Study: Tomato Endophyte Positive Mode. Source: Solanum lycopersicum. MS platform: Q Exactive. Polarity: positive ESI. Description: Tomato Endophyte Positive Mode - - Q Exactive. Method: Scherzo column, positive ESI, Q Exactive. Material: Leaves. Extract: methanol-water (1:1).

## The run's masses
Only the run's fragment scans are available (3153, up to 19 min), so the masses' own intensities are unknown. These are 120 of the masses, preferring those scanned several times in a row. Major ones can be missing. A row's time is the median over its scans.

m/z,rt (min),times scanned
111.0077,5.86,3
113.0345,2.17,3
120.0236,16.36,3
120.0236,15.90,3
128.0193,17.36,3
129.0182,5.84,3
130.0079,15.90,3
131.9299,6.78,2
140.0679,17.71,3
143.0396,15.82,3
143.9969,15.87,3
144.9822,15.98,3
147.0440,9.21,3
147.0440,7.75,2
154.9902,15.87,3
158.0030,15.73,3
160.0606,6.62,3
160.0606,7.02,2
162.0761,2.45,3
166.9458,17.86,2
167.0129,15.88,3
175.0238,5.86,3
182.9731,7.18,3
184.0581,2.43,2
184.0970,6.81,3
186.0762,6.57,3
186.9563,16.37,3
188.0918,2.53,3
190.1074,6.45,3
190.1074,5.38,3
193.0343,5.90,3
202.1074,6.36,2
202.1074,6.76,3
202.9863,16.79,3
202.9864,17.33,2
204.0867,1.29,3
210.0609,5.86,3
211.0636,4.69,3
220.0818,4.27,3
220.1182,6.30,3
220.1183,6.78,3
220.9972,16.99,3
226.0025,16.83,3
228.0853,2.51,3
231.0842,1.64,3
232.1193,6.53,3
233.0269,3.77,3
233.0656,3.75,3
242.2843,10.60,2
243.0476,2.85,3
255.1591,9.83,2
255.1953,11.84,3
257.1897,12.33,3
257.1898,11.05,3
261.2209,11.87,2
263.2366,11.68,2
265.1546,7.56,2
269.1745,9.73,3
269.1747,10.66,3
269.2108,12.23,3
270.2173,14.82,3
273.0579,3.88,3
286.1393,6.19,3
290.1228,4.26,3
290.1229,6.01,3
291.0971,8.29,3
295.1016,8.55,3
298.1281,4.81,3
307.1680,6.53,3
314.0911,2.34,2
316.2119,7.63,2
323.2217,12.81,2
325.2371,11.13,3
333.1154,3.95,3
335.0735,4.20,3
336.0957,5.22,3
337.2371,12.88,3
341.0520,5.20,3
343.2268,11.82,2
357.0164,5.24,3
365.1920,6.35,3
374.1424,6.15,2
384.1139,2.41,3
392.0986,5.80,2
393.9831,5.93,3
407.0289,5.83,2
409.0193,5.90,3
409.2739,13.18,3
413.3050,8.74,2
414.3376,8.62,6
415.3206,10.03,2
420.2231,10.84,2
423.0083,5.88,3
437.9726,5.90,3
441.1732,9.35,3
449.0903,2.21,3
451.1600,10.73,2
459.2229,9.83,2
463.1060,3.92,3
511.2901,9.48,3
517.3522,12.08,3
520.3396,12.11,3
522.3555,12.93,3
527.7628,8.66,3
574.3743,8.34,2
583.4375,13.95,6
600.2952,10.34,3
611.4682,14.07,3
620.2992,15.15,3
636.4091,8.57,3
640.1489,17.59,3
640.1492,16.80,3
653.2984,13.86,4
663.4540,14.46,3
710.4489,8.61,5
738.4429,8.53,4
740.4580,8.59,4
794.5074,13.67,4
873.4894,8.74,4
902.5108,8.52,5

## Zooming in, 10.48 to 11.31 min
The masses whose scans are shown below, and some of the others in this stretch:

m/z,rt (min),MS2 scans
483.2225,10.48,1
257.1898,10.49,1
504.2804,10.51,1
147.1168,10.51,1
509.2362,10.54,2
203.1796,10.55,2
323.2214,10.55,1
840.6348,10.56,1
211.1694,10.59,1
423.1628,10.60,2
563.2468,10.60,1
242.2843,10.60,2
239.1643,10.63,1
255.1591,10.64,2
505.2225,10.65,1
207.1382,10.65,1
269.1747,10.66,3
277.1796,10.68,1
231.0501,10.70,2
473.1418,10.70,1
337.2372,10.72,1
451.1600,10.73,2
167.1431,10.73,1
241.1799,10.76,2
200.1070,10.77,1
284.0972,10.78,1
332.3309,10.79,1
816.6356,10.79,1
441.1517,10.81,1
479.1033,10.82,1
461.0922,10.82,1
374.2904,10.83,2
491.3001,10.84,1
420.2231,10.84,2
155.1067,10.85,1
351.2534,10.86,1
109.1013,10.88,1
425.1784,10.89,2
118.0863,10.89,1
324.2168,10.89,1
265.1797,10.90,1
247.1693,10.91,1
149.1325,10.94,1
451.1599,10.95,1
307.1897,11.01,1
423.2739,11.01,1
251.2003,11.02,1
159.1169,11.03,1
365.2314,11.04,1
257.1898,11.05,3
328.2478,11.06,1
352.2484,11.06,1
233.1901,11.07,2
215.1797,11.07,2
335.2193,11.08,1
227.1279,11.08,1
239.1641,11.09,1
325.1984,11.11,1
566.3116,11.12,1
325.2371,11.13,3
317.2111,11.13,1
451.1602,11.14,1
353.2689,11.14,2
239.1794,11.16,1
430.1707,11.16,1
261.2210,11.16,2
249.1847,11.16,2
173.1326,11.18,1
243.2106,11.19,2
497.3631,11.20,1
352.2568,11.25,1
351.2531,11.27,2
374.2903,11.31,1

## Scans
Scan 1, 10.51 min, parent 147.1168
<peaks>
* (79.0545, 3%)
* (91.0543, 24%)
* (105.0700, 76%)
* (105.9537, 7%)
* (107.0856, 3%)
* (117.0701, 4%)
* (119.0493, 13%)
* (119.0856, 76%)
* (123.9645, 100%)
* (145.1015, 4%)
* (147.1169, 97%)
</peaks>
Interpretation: Tentative composition C11H15+.
Fragment ions: 147.1169 C11H15+ precursor | 119.0856 C9H11+ (C2H4 lost) | 117.0701 C9H9+ (C2H6 lost) | 105.0700 C8H9+ (C3H6 lost) | 91.0543 C7H7+ (C4H8 lost)

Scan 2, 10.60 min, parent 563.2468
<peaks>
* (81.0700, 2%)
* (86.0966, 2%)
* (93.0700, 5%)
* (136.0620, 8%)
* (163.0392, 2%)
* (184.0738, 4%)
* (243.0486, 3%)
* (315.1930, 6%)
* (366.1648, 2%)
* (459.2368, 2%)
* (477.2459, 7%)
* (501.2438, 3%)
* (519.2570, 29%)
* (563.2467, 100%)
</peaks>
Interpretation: Ion C27H40NaO11+, likely [M+Na]+ of C27H40O11; structure open.
Fragment ions: 563.2467 C27H40NaO11+ precursor | 519.2570 C26H40NaO9+ (CO2 lost) | 477.2459 C24H38NaO8+ (C3H2O3 lost) | 315.1930 C18H28NaO3+ | 243.0486 C8H12NaO7+ | 163.0392 C9H7O3+ | 93.0700 C7H9+ | 81.0700 C6H9+

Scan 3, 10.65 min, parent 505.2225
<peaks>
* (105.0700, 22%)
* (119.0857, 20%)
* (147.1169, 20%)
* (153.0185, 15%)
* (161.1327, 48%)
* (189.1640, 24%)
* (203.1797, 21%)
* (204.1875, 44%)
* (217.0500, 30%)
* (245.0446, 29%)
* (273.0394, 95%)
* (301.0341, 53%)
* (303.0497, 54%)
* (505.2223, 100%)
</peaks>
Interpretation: Tentative formulas, best first: C30H33O7+ 0.75. If right, neutral C30H32O7, [M+H]+. If C30H33O7+: fragment formulas: 303.0497 C15H11O7+, 301.0341 C15H9O7+, 273.0394 C14H9O6+, 245.0446 C13H9O5+, 217.0500 C12H9O4+, 203.1797 C15H23+, 189.1640 C14H21+, 161.1327 C12H17+, 153.0185 C7H5O4+, 147.1169 C11H15+, 119.0857 C9H11+, 105.0700 C8H9+. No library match.

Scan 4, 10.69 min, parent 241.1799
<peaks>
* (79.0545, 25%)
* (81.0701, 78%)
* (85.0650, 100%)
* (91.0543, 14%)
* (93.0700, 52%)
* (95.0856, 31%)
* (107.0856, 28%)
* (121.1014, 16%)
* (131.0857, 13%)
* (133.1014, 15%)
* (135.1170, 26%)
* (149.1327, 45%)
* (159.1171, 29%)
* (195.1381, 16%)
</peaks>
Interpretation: The ion is C14H25O3+.
Fragment ions: 195.1381 C12H19O2+ (C2H6O lost) | 159.1171 C12H15+ | 149.1327 C11H17+ (C3H8O3 lost) | 135.1170 C10H15+ (C4H10O3 lost) | 131.0857 C10H11+ | 121.1014 C9H13+ (C5H12O3 lost) | 107.0856 C8H11+ (C6H14O3 lost) | 95.0856 C7H11+ (C7H14O3 lost) | 93.0700 C7H9+ (C7H16O3 lost) | 91.0543 C7H7+ | 85.0650 C5H9O+ (C9H16O2 lost) | 81.0701 C6H9+ (C8H16O3 lost) | 79.0545 C6H7+ (C8H18O3 lost)

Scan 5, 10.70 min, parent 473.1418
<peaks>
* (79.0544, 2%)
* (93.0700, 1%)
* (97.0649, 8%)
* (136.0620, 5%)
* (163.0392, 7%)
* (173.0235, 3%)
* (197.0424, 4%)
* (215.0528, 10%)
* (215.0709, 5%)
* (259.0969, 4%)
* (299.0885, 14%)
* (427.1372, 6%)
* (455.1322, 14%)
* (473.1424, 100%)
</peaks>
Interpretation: Ion C22H26NaO10+, likely [M+Na]+ of C22H26O10; structure open.
Fragment ions: 473.1424 C22H26NaO10+ precursor | 455.1322 C22H24NaO9+ (H2O lost) | 427.1372 C21H24NaO8+ (CH2O2 lost) | 299.0885 C15H16NaO5+ (C7H10O5 lost) | 259.0969 C15H15O4+ | 215.0709 C13H11O3+ | 215.0528 C7H12NaO6+ | 197.0424 C7H10NaO5+ | 163.0392 C9H7O3+ | 97.0649 C6H9O+ | 93.0700 C7H9+ | 79.0544 C6H7+

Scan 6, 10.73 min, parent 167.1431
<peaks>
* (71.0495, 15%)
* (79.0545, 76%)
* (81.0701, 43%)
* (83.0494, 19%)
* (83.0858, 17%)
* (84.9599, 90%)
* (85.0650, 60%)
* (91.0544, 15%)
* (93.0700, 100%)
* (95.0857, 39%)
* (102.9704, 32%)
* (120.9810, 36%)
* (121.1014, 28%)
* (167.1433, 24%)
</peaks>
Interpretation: Ion C11H19O+, likely [M+H]+ of C11H18O; structure open.
Fragment ions: 167.1433 C11H19O+ precursor | 121.1014 C9H13+ (C2H6O lost) | 95.0857 C7H11+ (C4H8O lost) | 93.0700 C7H9+ (C4H10O lost) | 91.0544 C7H7+ | 85.0650 C5H9O+ (C6H10 lost) | 83.0858 C6H11+ (C5H8O lost) | 83.0494 C5H7O+ (C6H12 lost) | 81.0701 C6H9+ (C5H10O lost) | 79.0545 C6H7+ (C5H12O lost) | 71.0495 C4H7O+ (C7H12 lost)
Possible structures for C11H18O [M+H]+ (probability): 2,4-Undecadienal, CCCCCCC=CC=CC=O 7% | cyclobutyl(cyclohexyl)methanone, O=C(C1CCCCC1)C1CCC1 6% | 2,6-dimethylnona-6,8-dien-4-one, C=CC=C(C)CC(=O)CC(C)C 3% | something else 84%

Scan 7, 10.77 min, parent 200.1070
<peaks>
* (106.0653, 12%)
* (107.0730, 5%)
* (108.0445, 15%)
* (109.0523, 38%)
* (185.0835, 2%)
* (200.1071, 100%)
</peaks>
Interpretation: Ion C13H14NO+, likely [M+H]+ of C13H13NO; structure open. Likely class: Benzene and substituted derivatives.
Fragment ions: 200.1071 C13H14NO+ precursor | 109.0523 C6H7NO+• | 108.0445 C6H6NO+ (C7H8 lost) | 107.0730 C7H9N+• | 106.0653 C7H8N+ (C6H6O lost)

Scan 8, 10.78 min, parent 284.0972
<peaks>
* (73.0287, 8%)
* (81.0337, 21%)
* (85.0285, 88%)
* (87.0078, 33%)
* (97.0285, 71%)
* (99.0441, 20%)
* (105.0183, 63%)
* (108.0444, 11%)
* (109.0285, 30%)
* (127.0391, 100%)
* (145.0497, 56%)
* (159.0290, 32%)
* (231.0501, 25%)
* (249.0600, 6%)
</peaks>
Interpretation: Ion C9H18NO9+, likely [M+NH4]+ of C9H14O9; structure open.
Fragment ions: 249.0600 C9H13O8+ (H2O + NH3 lost) | 231.0501 C9H11O7+ (2 H2O + NH3 lost) | 159.0290 C6H7O5+ | 145.0497 C6H9O4+ (C3H9NO5 lost) | 127.0391 C6H7O3+ | 109.0285 C6H5O2+ | 105.0183 C3H5O4+ (C6H13NO5 lost) | 99.0441 C5H7O2+ (C4H11NO7 lost) | 97.0285 C5H5O2+ | 87.0078 C3H3O3+ (C6H15NO6 lost) | 85.0285 C4H5O2+ (C5H13NO7 lost) | 81.0337 C5H5O+ | 73.0287 C3H5O2+
Possible structures for C9H14O9 [M+NH4]+ (probability): O=C(O)CC(=O)OCC1OC(O)C(O)C(O)C1O 38% | something else 62%

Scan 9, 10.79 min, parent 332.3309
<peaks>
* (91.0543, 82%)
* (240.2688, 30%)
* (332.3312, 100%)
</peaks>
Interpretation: [M]+ of C23H42N: Benzyl-dimethyl-tetradecylammonium, CCCCCCCCCCCCCC[N+](C)(C)Cc1ccccc1, or an isomer much like it.
Fragment ions: 332.3312 C23H42N+ precursor | 240.2688 C16H34N+ (C7H8 lost) | 91.0543 C7H7+

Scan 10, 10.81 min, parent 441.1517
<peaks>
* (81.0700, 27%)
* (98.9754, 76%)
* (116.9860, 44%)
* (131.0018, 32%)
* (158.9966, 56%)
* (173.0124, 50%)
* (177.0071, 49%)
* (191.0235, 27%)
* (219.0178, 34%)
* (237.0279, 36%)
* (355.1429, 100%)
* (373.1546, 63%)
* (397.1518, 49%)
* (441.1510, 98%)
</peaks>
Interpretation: Tentative composition C19H30KO9+. Another ion of the same compound would help confirm this. Some main peaks are unassigned, so the spectrum may be mixed.

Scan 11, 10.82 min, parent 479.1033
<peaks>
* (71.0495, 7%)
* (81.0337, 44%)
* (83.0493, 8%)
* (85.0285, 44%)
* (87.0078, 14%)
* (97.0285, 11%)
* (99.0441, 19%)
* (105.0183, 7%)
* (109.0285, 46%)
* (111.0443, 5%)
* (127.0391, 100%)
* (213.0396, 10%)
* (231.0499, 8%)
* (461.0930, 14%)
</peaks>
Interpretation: Tentative composition C18H23O15+.
Fragment ions: 461.0930 C18H21O14+ (H2O lost) | 231.0499 C9H11O7+ | 213.0396 C9H9O6+ | 127.0391 C6H7O3+ | 111.0443 C6H7O2+ | 109.0285 C6H5O2+ | 105.0183 C3H5O4+ | 99.0441 C5H7O2+ | 97.0285 C5H5O2+ | 87.0078 C3H3O3+ | 85.0285 C4H5O2+ | 83.0493 C5H7O+ | 81.0337 C5H5O+ | 71.0495 C4H7O+

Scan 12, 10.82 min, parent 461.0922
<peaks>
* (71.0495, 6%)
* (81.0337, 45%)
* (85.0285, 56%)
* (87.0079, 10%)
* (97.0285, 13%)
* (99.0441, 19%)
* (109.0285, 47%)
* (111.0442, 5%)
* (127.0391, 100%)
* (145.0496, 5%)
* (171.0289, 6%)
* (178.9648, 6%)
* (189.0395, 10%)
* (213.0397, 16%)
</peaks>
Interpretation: Tentative composition C18H21O14+.
Fragment ions: 213.0397 C9H9O6+ | 189.0395 C7H9O6+ | 171.0289 C7H7O5+ | 145.0496 C6H9O4+ | 127.0391 C6H7O3+ | 111.0442 C6H7O2+ | 109.0285 C6H5O2+ | 99.0441 C5H7O2+ | 97.0285 C5H5O2+ | 87.0079 C3H3O3+ | 85.0285 C4H5O2+ | 81.0337 C5H5O+ | 71.0495 C4H7O+

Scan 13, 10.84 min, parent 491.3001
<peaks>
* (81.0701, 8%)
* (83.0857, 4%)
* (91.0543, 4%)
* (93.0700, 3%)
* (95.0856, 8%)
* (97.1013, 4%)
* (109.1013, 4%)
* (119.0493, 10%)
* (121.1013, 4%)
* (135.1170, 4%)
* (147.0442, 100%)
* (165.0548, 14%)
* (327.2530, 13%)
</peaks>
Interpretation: The ion is C28H43O7+.
Fragment ions: 327.2530 C19H35O4+ (C9H8O3 lost) | 165.0548 C9H9O3+ | 147.0442 C9H7O2+ | 119.0493 C8H7O+ | 109.1013 C8H13+ | 95.0856 C7H11+ | 91.0543 C7H7+ | 83.0857 C6H11+ | 81.0701 C6H9+

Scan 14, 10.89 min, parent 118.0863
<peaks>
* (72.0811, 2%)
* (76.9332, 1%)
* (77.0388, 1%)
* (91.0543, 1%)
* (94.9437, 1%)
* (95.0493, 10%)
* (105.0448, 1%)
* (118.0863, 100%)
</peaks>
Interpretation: Tentative composition C5H12NO2+. This spectrum alone may not be enough to confirm it.

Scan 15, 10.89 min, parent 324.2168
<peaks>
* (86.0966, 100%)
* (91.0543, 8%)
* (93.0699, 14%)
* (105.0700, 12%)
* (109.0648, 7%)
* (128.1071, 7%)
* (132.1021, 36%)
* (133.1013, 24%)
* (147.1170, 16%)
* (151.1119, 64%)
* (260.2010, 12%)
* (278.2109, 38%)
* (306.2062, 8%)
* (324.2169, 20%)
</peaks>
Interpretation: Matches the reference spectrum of JA-L-Ile. Formula C18H29NO4, ion [M+H]+, structure CCC=CCC1C(=O)CCC1CC(=O)NC(C(=O)O)C(C)CC. A positional isomer or stereoisomer could give the same spectrum.
Fragment ions: 324.2169 C18H30NO4+ precursor | 306.2062 C18H28NO3+ (H2O lost) | 278.2109 C17H28NO2+ (CH2O2 lost) | 260.2010 C17H26NO+ (CH2O2 + H2O lost) | 151.1119 C10H15O+ (C8H15NO3 lost) | 147.1170 C11H15+ (C7H15NO4 lost) | 133.1013 C10H13+ (C8H17NO4 lost) | 132.1021 C6H14NO2+ (C12H16O2 lost) | 128.1071 C7H14NO+ (C11H16O3 lost) | 109.0648 C7H9O+ | 105.0700 C8H9+ | 93.0699 C7H9+ | 91.0543 C7H7+ | 86.0966 C5H12N+

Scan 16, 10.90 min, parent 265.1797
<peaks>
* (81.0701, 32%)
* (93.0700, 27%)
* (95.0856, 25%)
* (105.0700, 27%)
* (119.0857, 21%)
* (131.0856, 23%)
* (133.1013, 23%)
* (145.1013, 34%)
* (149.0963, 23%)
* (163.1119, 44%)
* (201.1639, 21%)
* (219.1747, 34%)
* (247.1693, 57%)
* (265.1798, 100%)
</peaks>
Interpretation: The ion is C16H25O3+.
Fragment ions: 265.1798 C16H25O3+ precursor | 247.1693 C16H23O2+ (H2O lost) | 219.1747 C15H23O+ (CH2O2 lost) | 201.1639 C15H21+ (CH2O2 + H2O lost) | 163.1119 C11H15O+ (C5H10O2 lost) | 149.0963 C10H13O+ (C6H12O2 lost) | 145.1013 C11H13+ (C5H12O3 lost) | 133.1013 C10H13+ (C6H12O3 lost) | 131.0856 C10H11+ (C6H14O3 lost) | 119.0857 C9H11+ (C7H14O3 lost) | 105.0700 C8H9+ (C8H16O3 lost) | 95.0856 C7H11+ (C9H14O3 lost) | 93.0700 C7H9+ (C9H16O3 lost) | 81.0701 C6H9+ (C10H16O3 lost)
Possible structures for C16H24O3 [M+H]+ (probability): dinor-OPDA, CCC=CCC1C(=O)C=CC1CCCCCC(=O)O 13% | something else 87%

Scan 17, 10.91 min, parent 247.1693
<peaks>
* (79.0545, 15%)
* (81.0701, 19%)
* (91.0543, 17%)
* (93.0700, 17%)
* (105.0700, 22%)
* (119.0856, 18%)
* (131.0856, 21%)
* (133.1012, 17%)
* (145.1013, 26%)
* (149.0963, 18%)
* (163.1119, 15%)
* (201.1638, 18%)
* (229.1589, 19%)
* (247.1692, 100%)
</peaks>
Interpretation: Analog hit: FA 18:4+1O | CCC=CCC1C(=O)C=CC1CCCCCCCC(=O)O | [M+H-H2O]+ | delta -28.0313 | -C2H4. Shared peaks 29, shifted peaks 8. Ion formula C16H23O2+. Treat the relationship as a lead only.
Fragment ions: 247.1692 C16H23O2+ precursor | 229.1589 C16H21O+ (H2O lost) | 163.1119 C11H15O+ (C5H8O lost) | 149.0963 C10H13O+ (C6H10O lost) | 145.1013 C11H13+ (C5H10O2 lost) | 133.1012 C10H13+ (C6H10O2 lost) | 131.0856 C10H11+ (C6H12O2 lost) | 119.0856 C9H11+ (C7H12O2 lost) | 105.0700 C8H9+ (C8H14O2 lost) | 93.0700 C7H9+ (C9H14O2 lost) | 91.0543 C7H7+ (C9H16O2 lost) | 81.0701 C6H9+ (C10H14O2 lost) | 79.0545 C6H7+ (C10H16O2 lost)

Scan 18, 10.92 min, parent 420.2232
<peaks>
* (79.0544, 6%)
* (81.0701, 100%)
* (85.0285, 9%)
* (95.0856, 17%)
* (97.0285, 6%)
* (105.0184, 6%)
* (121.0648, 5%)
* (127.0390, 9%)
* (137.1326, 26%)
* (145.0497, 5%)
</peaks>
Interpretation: Ion C19H34NO9+, likely [M+NH4]+ of C19H30O9; structure open.
Fragment ions: 145.0497 C6H9O4+ | 137.1326 C10H17+ | 127.0390 C6H7O3+ | 121.0648 C8H9O+ | 105.0184 C3H5O4+ | 97.0285 C5H5O2+ | 95.0856 C7H11+ | 85.0285 C4H5O2+ | 81.0701 C6H9+ | 79.0544 C6H7+
Possible structures for C19H30O9 [M+NH4]+ (probability): C=CC(C)(CCC=C(C)C)OC1OC(COC(=O)CC(=O)O)C(O)C(O)C1O 44% | CC(C)=CCCC(C)=CCOC1OC(COC(=O)CC(=O)O)C(O)C(O)C1O 33% | something else 23%

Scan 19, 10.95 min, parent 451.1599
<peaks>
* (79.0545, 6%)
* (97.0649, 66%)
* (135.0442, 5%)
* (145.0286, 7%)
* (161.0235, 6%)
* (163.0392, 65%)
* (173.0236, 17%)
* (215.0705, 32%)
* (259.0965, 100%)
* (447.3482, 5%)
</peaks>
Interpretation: Tentative composition C22H27O10+.
Fragment ions: 259.0965 C15H15O4+ (C7H12O6 lost) | 215.0705 C13H11O3+ | 163.0392 C9H7O3+ | 161.0235 C9H5O3+ | 145.0286 C9H5O2+ | 135.0442 C8H7O2+ | 97.0649 C6H9O+ | 79.0545 C6H7+

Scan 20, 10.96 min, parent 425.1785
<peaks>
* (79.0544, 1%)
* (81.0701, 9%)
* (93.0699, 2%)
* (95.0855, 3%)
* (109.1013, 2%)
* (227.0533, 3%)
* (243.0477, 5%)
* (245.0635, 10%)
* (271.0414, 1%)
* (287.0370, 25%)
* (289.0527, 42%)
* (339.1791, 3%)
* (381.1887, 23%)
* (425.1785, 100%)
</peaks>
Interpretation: Elutes with scan 18, and the two masses fit one molecule, C19H30O9, as [M+NH4]+ there and [M+Na]+ here. Tentatively C=CC(C)(CCC=C(C)C)OC1OC(COC(=O)CC(=O)O)C(O)C(O)C1O or a related isomer (C19H30O9, [M+Na]+).
Fragment ions: 425.1785 C19H30NaO9+ precursor | 381.1887 C18H30NaO7+ (CO2 lost) | 339.1791 C16H28NaO6+ (C3H2O3 lost) | 289.0527 C9H14NaO9+ (C10H16 lost) | 287.0370 C9H12NaO9+ (C10H18 lost) | 245.0635 C8H14NaO7+ (C11H16O2 lost) | 243.0477 C8H12NaO7+ (C11H18O2 lost) | 227.0533 C8H12NaO6+ (C11H18O3 lost) | 109.1013 C8H13+ | 95.0855 C7H11+ | 93.0699 C7H9+ | 81.0701 C6H9+
Possible structures for C19H30O9 [M+Na]+ (probability): C=CC(C)(CCC=C(C)C)OC1OC(COC(=O)CC(=O)O)C(O)C(O)C1O 40% | CC(C)=CCCC(C)=CCOC1OC(COC(=O)CC(=O)O)C(O)C(O)C1O 19% | something else 41%

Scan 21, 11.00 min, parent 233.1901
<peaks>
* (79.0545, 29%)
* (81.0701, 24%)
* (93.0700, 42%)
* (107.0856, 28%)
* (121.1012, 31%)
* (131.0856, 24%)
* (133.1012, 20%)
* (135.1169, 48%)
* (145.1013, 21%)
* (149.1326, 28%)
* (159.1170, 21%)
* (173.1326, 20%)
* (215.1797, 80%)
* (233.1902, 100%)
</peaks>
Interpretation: The ion is C16H25O+.
Fragment ions: 233.1902 C16H25O+ precursor | 215.1797 C16H23+ (H2O lost) | 173.1326 C13H17+ (C3H8O lost) | 159.1170 C12H15+ (C4H10O lost) | 149.1326 C11H17+ (C5H8O lost) | 145.1013 C11H13+ (C5H12O lost) | 135.1169 C10H15+ (C6H10O lost) | 133.1012 C10H13+ (C6H12O lost) | 131.0856 C10H11+ (C6H14O lost) | 121.1012 C9H13+ (C7H12O lost) | 107.0856 C8H11+ (C8H14O lost) | 93.0700 C7H9+ (C9H16O lost) | 81.0701 C6H9+ (C10H16O lost) | 79.0545 C6H7+ (C10H18O lost)

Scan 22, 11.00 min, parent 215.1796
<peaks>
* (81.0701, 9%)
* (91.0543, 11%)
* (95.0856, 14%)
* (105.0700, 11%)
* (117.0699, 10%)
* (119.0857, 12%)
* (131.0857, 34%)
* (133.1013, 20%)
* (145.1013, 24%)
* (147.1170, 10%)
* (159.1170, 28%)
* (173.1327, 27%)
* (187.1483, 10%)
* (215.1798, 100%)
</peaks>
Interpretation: The ion is C16H23+.
Fragment ions: 215.1798 C16H23+ precursor | 187.1483 C14H19+ (C2H4 lost) | 173.1327 C13H17+ (C3H6 lost) | 159.1170 C12H15+ (C4H8 lost) | 147.1170 C11H15+ (C5H8 lost) | 145.1013 C11H13+ (C5H10 lost) | 133.1013 C10H13+ (C6H10 lost) | 131.0857 C10H11+ (C6H12 lost) | 119.0857 C9H11+ (C7H12 lost) | 117.0699 C9H9+ (C7H14 lost) | 105.0700 C8H9+ (C8H14 lost) | 95.0856 C7H11+ (C9H12 lost) | 91.0543 C7H7+ (C9H16 lost) | 81.0701 C6H9+ (C10H14 lost)

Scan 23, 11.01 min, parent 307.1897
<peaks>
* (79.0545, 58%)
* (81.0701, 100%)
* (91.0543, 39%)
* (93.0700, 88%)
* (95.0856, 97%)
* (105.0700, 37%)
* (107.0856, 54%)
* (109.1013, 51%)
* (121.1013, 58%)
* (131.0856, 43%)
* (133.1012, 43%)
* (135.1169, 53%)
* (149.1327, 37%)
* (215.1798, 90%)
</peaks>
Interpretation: The ion is C18H27O4+.
Fragment ions: 215.1798 C16H23+ (C2H4O4 lost) | 149.1327 C11H17+ (C7H10O4 lost) | 135.1169 C10H15+ (C8H12O4 lost) | 133.1012 C10H13+ (C8H14O4 lost) | 131.0856 C10H11+ (C8H16O4 lost) | 121.1013 C9H13+ (C9H14O4 lost) | 109.1013 C8H13+ (C10H14O4 lost) | 107.0856 C8H11+ | 105.0700 C8H9+ | 95.0856 C7H11+ | 93.0700 C7H9+ | 91.0543 C7H7+ | 81.0701 C6H9+ | 79.0545 C6H7+

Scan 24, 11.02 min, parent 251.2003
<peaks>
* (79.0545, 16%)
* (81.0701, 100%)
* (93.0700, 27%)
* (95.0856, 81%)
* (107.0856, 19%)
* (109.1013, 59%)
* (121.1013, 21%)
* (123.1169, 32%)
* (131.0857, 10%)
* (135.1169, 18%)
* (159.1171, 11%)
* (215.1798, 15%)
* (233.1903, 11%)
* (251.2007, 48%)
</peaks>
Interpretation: The ion is C16H27O2+.
Fragment ions: 251.2007 C16H27O2+ precursor | 233.1903 C16H25O+ (H2O lost) | 215.1798 C16H23+ (2 H2O lost) | 135.1169 C10H15+ (C6H12O2 lost) | 131.0857 C10H11+ | 123.1169 C9H15+ (C7H12O2 lost) | 121.1013 C9H13+ (C7H14O2 lost) | 109.1013 C8H13+ (C8H14O2 lost) | 107.0856 C8H11+ (C8H16O2 lost) | 95.0856 C7H11+ (C9H16O2 lost) | 93.0700 C7H9+ (C9H18O2 lost) | 81.0701 C6H9+ (C10H18O2 lost) | 79.0545 C6H7+ (C10H20O2 lost)

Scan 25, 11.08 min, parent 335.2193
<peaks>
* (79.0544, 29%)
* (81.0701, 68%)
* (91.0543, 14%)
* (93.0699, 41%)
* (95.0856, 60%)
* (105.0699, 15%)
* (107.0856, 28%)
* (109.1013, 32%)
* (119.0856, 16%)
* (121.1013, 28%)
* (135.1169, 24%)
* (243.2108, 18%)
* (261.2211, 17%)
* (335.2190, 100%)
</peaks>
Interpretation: Ion C18H32NaO4+, likely [M+Na]+ of C18H32O4; structure open.
Fragment ions: 335.2190 C18H32NaO4+ precursor | 261.2211 C18H29O+ | 243.2108 C18H27+ | 135.1169 C10H15+ | 121.1013 C9H13+ | 119.0856 C9H11+ | 109.1013 C8H13+ | 107.0856 C8H11+ | 105.0699 C8H9+ | 95.0856 C7H11+ | 93.0699 C7H9+ | 91.0543 C7H7+ | 81.0701 C6H9+ | 79.0544 C6H7+

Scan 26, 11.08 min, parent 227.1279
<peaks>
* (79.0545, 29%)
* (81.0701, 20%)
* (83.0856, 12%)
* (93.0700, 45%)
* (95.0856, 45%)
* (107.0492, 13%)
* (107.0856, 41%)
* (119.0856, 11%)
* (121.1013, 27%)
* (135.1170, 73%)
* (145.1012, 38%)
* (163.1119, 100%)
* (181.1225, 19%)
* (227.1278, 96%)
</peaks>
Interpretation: The ion is C12H19O4+.
Fragment ions: 227.1278 C12H19O4+ precursor | 181.1225 C11H17O2+ (CH2O2 lost) | 163.1119 C11H15O+ (CH2O2 + H2O lost) | 145.1012 C11H13+ | 135.1170 C10H15+ (C2H4O4 lost) | 121.1013 C9H13+ (C3H6O4 lost) | 119.0856 C9H11+ (C3H8O4 lost) | 107.0856 C8H11+ (C4H8O4 lost) | 107.0492 C7H7O+ (C5H12O3 lost) | 95.0856 C7H11+ (C5H8O4 lost) | 93.0700 C7H9+ (C5H10O4 lost) | 83.0856 C6H11+ (C6H8O4 lost) | 81.0701 C6H9+ (C6H10O4 lost) | 79.0545 C6H7+ (C6H12O4 lost)

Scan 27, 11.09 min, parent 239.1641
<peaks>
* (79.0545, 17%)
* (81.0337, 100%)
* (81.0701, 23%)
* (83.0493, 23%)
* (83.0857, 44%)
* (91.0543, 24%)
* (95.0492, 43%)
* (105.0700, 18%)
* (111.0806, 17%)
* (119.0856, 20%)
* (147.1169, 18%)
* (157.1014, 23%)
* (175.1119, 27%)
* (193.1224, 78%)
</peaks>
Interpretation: Ion C14H23O3+, likely [M+H]+ of C14H22O3; structure open.
Fragment ions: 193.1224 C12H17O2+ (C2H6O lost) | 175.1119 C12H15O+ | 157.1014 C12H13+ | 147.1169 C11H15+ (C3H8O3 lost) | 119.0856 C9H11+ (C5H12O3 lost) | 111.0806 C7H11O+ (C7H12O2 lost) | 105.0700 C8H9+ (C6H14O3 lost) | 95.0492 C6H7O+ (C8H16O2 lost) | 91.0543 C7H7+ (C7H16O3 lost) | 83.0857 C6H11+ (C8H12O3 lost) | 83.0493 C5H7O+ (C9H16O2 lost) | 81.0701 C6H9+ (C8H14O3 lost) | 81.0337 C5H5O+ (C9H18O2 lost) | 79.0545 C6H7+ (C8H16O3 lost)
Possible structures for C14H22O3 [M+H]+ (probability): CCOC(=O)CCCCCCCc1ccco1 (in silico) 13% | ethyl 7-(2-oxocyclopent-3-en-1-yl)heptanoate, CCOC(=O)CCCCCCC1CC=CC1=O 3% | something else 84%

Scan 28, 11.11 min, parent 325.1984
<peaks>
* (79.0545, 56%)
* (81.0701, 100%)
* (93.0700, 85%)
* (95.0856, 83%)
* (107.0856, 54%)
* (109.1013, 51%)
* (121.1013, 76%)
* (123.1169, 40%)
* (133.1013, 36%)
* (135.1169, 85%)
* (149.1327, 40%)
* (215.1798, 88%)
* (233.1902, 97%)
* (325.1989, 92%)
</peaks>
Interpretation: Low-mass fragments fit 149.1327 C11H17+, 135.1169 C10H15+, 133.1013 C10H13+, 123.1169 C9H15+, 121.1013 C9H13+, 109.1013 C8H13+, 107.0856 C8H11+, 95.0856 C7H11+, 93.0700 C7H9+, 81.0701 C6H9+, 79.0545 C6H7+. No confident formula. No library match.

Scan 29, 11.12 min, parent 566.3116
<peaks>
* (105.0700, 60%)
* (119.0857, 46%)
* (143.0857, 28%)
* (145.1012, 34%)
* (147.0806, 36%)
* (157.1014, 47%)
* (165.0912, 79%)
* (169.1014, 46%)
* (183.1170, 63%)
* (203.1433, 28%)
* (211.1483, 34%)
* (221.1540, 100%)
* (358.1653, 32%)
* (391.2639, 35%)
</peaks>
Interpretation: Tentative formulas, best first: C33H44NO7+ 0.79; C28H49NNaO7S+ 0.08. If C33H44NO7+: fragment formulas: 391.2639 C27H35O2+, 358.1653 C20H24NO5+, 221.1540 C14H21O2+, 211.1483 C16H19+, 203.1433 C14H19O+, 183.1170 C14H15+, 169.1014 C13H13+, 165.0912 C10H13O2+, 157.1014 C12H13+, 147.0806 C10H11O+, 145.1012 C11H13+, 143.0857 C11H11+, 119.0857 C9H11+, 105.0700 C8H9+. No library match.

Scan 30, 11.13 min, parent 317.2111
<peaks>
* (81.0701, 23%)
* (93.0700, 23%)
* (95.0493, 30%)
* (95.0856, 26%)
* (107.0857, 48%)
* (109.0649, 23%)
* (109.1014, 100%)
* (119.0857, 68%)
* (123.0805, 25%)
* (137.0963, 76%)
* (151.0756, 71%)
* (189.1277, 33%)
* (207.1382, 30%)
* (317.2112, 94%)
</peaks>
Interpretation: The ion is C20H29O3+. May be an in-source fragment.
Fragment ions: 317.2112 C20H29O3+ precursor | 207.1382 C13H19O2+ (C7H10O lost) | 189.1277 C13H17O+ (C7H12O2 lost) | 151.0756 C9H11O2+ (C11H18O lost) | 137.0963 C9H13O+ (C11H16O2 lost) | 123.0805 C8H11O+ (C12H18O2 lost) | 119.0857 C9H11+ (C11H18O3 lost) | 109.1014 C8H13+ | 109.0649 C7H9O+ | 107.0857 C8H11+ | 95.0856 C7H11+ | 95.0493 C6H7O+ | 93.0700 C7H9+ | 81.0701 C6H9+

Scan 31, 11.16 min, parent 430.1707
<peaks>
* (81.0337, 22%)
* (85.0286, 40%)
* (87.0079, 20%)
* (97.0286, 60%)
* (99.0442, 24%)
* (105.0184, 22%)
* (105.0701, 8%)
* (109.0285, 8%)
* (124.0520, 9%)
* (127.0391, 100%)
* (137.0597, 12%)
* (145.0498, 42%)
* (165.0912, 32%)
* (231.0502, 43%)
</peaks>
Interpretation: Ion C19H28NO10+, likely [M+NH4]+ of C19H24O10; structure open.
Fragment ions: 231.0502 C9H11O7+ (C10H17NO3 lost) | 165.0912 C10H13O2+ | 145.0498 C6H9O4+ | 137.0597 C8H9O2+ | 127.0391 C6H7O3+ | 109.0285 C6H5O2+ | 105.0701 C8H9+ | 105.0184 C3H5O4+ | 99.0442 C5H7O2+ | 97.0286 C5H5O2+ | 87.0079 C3H3O3+ | 85.0286 C4H5O2+ | 81.0337 C5H5O+
Possible structures for C19H24O10 [M+NH4]+ (probability): C=CCc1ccc(OC2OC(COC(=O)CC(=O)O)C(O)C(O)C2O)c(OC)c1 47% | something else 53%

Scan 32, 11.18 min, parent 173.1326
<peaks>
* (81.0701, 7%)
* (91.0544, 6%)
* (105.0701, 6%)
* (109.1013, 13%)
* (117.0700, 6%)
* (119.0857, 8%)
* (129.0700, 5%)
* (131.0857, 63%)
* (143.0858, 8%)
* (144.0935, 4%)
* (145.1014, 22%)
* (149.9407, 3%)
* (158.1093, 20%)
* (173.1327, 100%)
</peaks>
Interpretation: The ion is C13H17+.
Fragment ions: 173.1327 C13H17+ precursor | 158.1093 C12H14+• | 145.1014 C11H13+ (C2H4 lost) | 143.0858 C11H11+ (C2H6 lost) | 131.0857 C10H11+ (C3H6 lost) | 129.0700 C10H9+ (C3H8 lost) | 119.0857 C9H11+ (C4H6 lost) | 117.0700 C9H9+ (C4H8 lost) | 109.1013 C8H13+ (C5H4 lost) | 105.0701 C8H9+ (C5H8 lost) | 91.0544 C7H7+ (C6H10 lost) | 81.0701 C6H9+ (C7H8 lost)

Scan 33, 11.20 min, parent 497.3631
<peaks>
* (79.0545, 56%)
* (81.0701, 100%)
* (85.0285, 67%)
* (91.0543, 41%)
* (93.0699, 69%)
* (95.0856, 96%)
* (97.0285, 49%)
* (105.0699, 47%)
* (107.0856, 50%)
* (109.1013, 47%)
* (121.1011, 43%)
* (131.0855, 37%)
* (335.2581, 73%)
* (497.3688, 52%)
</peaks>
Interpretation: Tentative formulas, best first: C32H49O4+ 0.86. If C32H49O4+: peaks explained: 335.2581 C21H35O3+, 131.0855 C10H11+, 121.1011 C9H13+, 109.1013 C8H13+, 107.0856 C8H11+, 105.0699 C8H9+, 97.0285 C5H5O2+, 95.0856 C7H11+, 93.0699 C7H9+, 91.0543 C7H7+, 85.0285 C4H5O2+, 81.0701 C6H9+, 79.0545 C6H7+. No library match.

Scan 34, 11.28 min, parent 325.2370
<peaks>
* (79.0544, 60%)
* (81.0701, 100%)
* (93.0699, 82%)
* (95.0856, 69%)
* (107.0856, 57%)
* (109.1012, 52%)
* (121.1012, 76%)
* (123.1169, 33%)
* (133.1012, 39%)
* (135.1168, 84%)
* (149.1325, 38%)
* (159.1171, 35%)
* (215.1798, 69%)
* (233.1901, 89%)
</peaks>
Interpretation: Likely the lipid MG 16:3 (C19H32O4, [M+H]+).
Fragment ions: 233.1901 C16H25O+ (C3H8O3 lost) | 215.1798 C16H23+ | 159.1171 C12H15+ | 149.1325 C11H17+ (C8H16O4 lost) | 135.1168 C10H15+ (C9H18O4 lost) | 133.1012 C10H13+ (C9H20O4 lost) | 123.1169 C9H15+ | 121.1012 C9H13+ | 109.1012 C8H13+ | 107.0856 C8H11+ | 95.0856 C7H11+ | 93.0699 C7H9+ | 81.0701 C6H9+ | 79.0544 C6H7+

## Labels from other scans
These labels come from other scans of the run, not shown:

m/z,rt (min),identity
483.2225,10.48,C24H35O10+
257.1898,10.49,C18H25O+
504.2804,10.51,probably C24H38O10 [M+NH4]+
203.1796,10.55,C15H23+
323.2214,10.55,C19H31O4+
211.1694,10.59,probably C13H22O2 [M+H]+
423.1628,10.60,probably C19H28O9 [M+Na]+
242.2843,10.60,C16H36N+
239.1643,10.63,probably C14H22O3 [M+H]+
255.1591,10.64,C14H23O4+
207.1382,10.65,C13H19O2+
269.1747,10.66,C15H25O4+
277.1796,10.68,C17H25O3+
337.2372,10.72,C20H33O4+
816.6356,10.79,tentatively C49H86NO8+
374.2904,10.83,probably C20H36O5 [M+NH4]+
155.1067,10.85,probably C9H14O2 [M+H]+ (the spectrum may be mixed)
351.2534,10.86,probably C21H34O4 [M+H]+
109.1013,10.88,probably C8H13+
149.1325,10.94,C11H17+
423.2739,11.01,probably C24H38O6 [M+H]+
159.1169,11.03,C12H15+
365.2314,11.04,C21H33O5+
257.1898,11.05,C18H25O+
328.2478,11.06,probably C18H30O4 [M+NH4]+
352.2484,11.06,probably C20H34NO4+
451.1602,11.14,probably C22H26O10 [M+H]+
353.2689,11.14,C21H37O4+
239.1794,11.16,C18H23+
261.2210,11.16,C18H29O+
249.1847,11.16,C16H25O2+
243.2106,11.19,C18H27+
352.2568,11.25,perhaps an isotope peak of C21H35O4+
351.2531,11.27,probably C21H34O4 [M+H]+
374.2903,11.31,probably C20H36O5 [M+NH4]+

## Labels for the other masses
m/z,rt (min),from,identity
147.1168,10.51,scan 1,tentatively C11H15+
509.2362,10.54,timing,probably [M+Na]+ of the molecule that gives 504.2804 (C24H38O10)
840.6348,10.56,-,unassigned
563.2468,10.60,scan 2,probably C27H40O11 [M+Na]+
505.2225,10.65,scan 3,unassigned
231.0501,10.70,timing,probably [M+H-2H2O]+ of the molecule that gives 284.0972 (C9H14O9)
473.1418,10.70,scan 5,probably C22H26O10 [M+Na]+
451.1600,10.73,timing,probably [M+H]+ of the molecule that gives 473.1418 (C22H26O10)
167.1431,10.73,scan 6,probably C11H18O [M+H]+
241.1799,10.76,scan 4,C14H25O3+
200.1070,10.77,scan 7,probably C13H13NO [M+H]+
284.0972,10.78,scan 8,probably C9H14O9 [M+NH4]+
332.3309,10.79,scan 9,"Benzyl-dimethyl-tetradecylammonium or an isomer, C23H42N [M]+, usually a lab contaminant"
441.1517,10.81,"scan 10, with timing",probably [M+K]+ of the molecule that gives 425.1784 (C19H30O9)
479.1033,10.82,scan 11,tentatively C18H23O15+
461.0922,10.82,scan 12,tentatively C18H21O14+
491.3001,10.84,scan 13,C28H43O7+
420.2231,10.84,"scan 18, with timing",probably [M+NH4]+ of the molecule that gives 425.1784 (C19H30O9)
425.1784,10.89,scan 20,"tentatively C=CC(C)(CCC=C(C)C)OC1OC(COC(=O)CC(=O)O)C(O)C(O)C1O or an isomer, C19H30O9 [M+Na]+"
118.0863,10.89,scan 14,tentatively C5H12NO2+
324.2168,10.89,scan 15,"putatively JA-L-Ile or an isomer, C18H29NO4 [M+H]+"
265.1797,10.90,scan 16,C16H25O3+
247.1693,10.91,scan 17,C16H23O2+
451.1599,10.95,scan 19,tentatively C22H27O10+
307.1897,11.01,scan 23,C18H27O4+
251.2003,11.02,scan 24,C16H27O2+
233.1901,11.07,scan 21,C16H25O+
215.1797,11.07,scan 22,C16H23+
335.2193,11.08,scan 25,probably C18H32O4 [M+Na]+
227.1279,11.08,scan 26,C12H19O4+
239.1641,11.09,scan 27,probably C14H22O3 [M+H]+
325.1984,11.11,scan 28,unassigned
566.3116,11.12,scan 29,unassigned
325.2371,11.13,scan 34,"likely MG 16:3, C19H32O4 [M+H]+"
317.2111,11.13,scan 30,C20H29O3+
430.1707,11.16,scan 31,probably C19H24O10 [M+NH4]+
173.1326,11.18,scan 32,C13H17+
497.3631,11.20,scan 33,unassigned

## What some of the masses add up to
- At 10.51 min, 2 masses probably come from one molecule, C24H38O10: 504.2804 [M+NH4]+ and 509.2362 [M+Na]+.
- At 10.70 min, 2 masses probably come from one molecule, C22H26O10: 473.1418 [M+Na]+ and 451.1600 [M+H]+.
- At 10.78 min, 2 masses probably come from one molecule, C9H14O9: 284.0972 [M+NH4]+ and 231.0501 [M+H-2H2O]+.
- At 10.89 min, 3 masses probably come from one molecule, tentatively C=CC(C)(CCC=C(C)C)OC1OC(COC(=O)CC(=O)O)C(O)C(O)C1O or an isomer (C19H30O9): 425.1784 [M+Na]+, 420.2231 [M+NH4]+ and 441.1517 [M+K]+.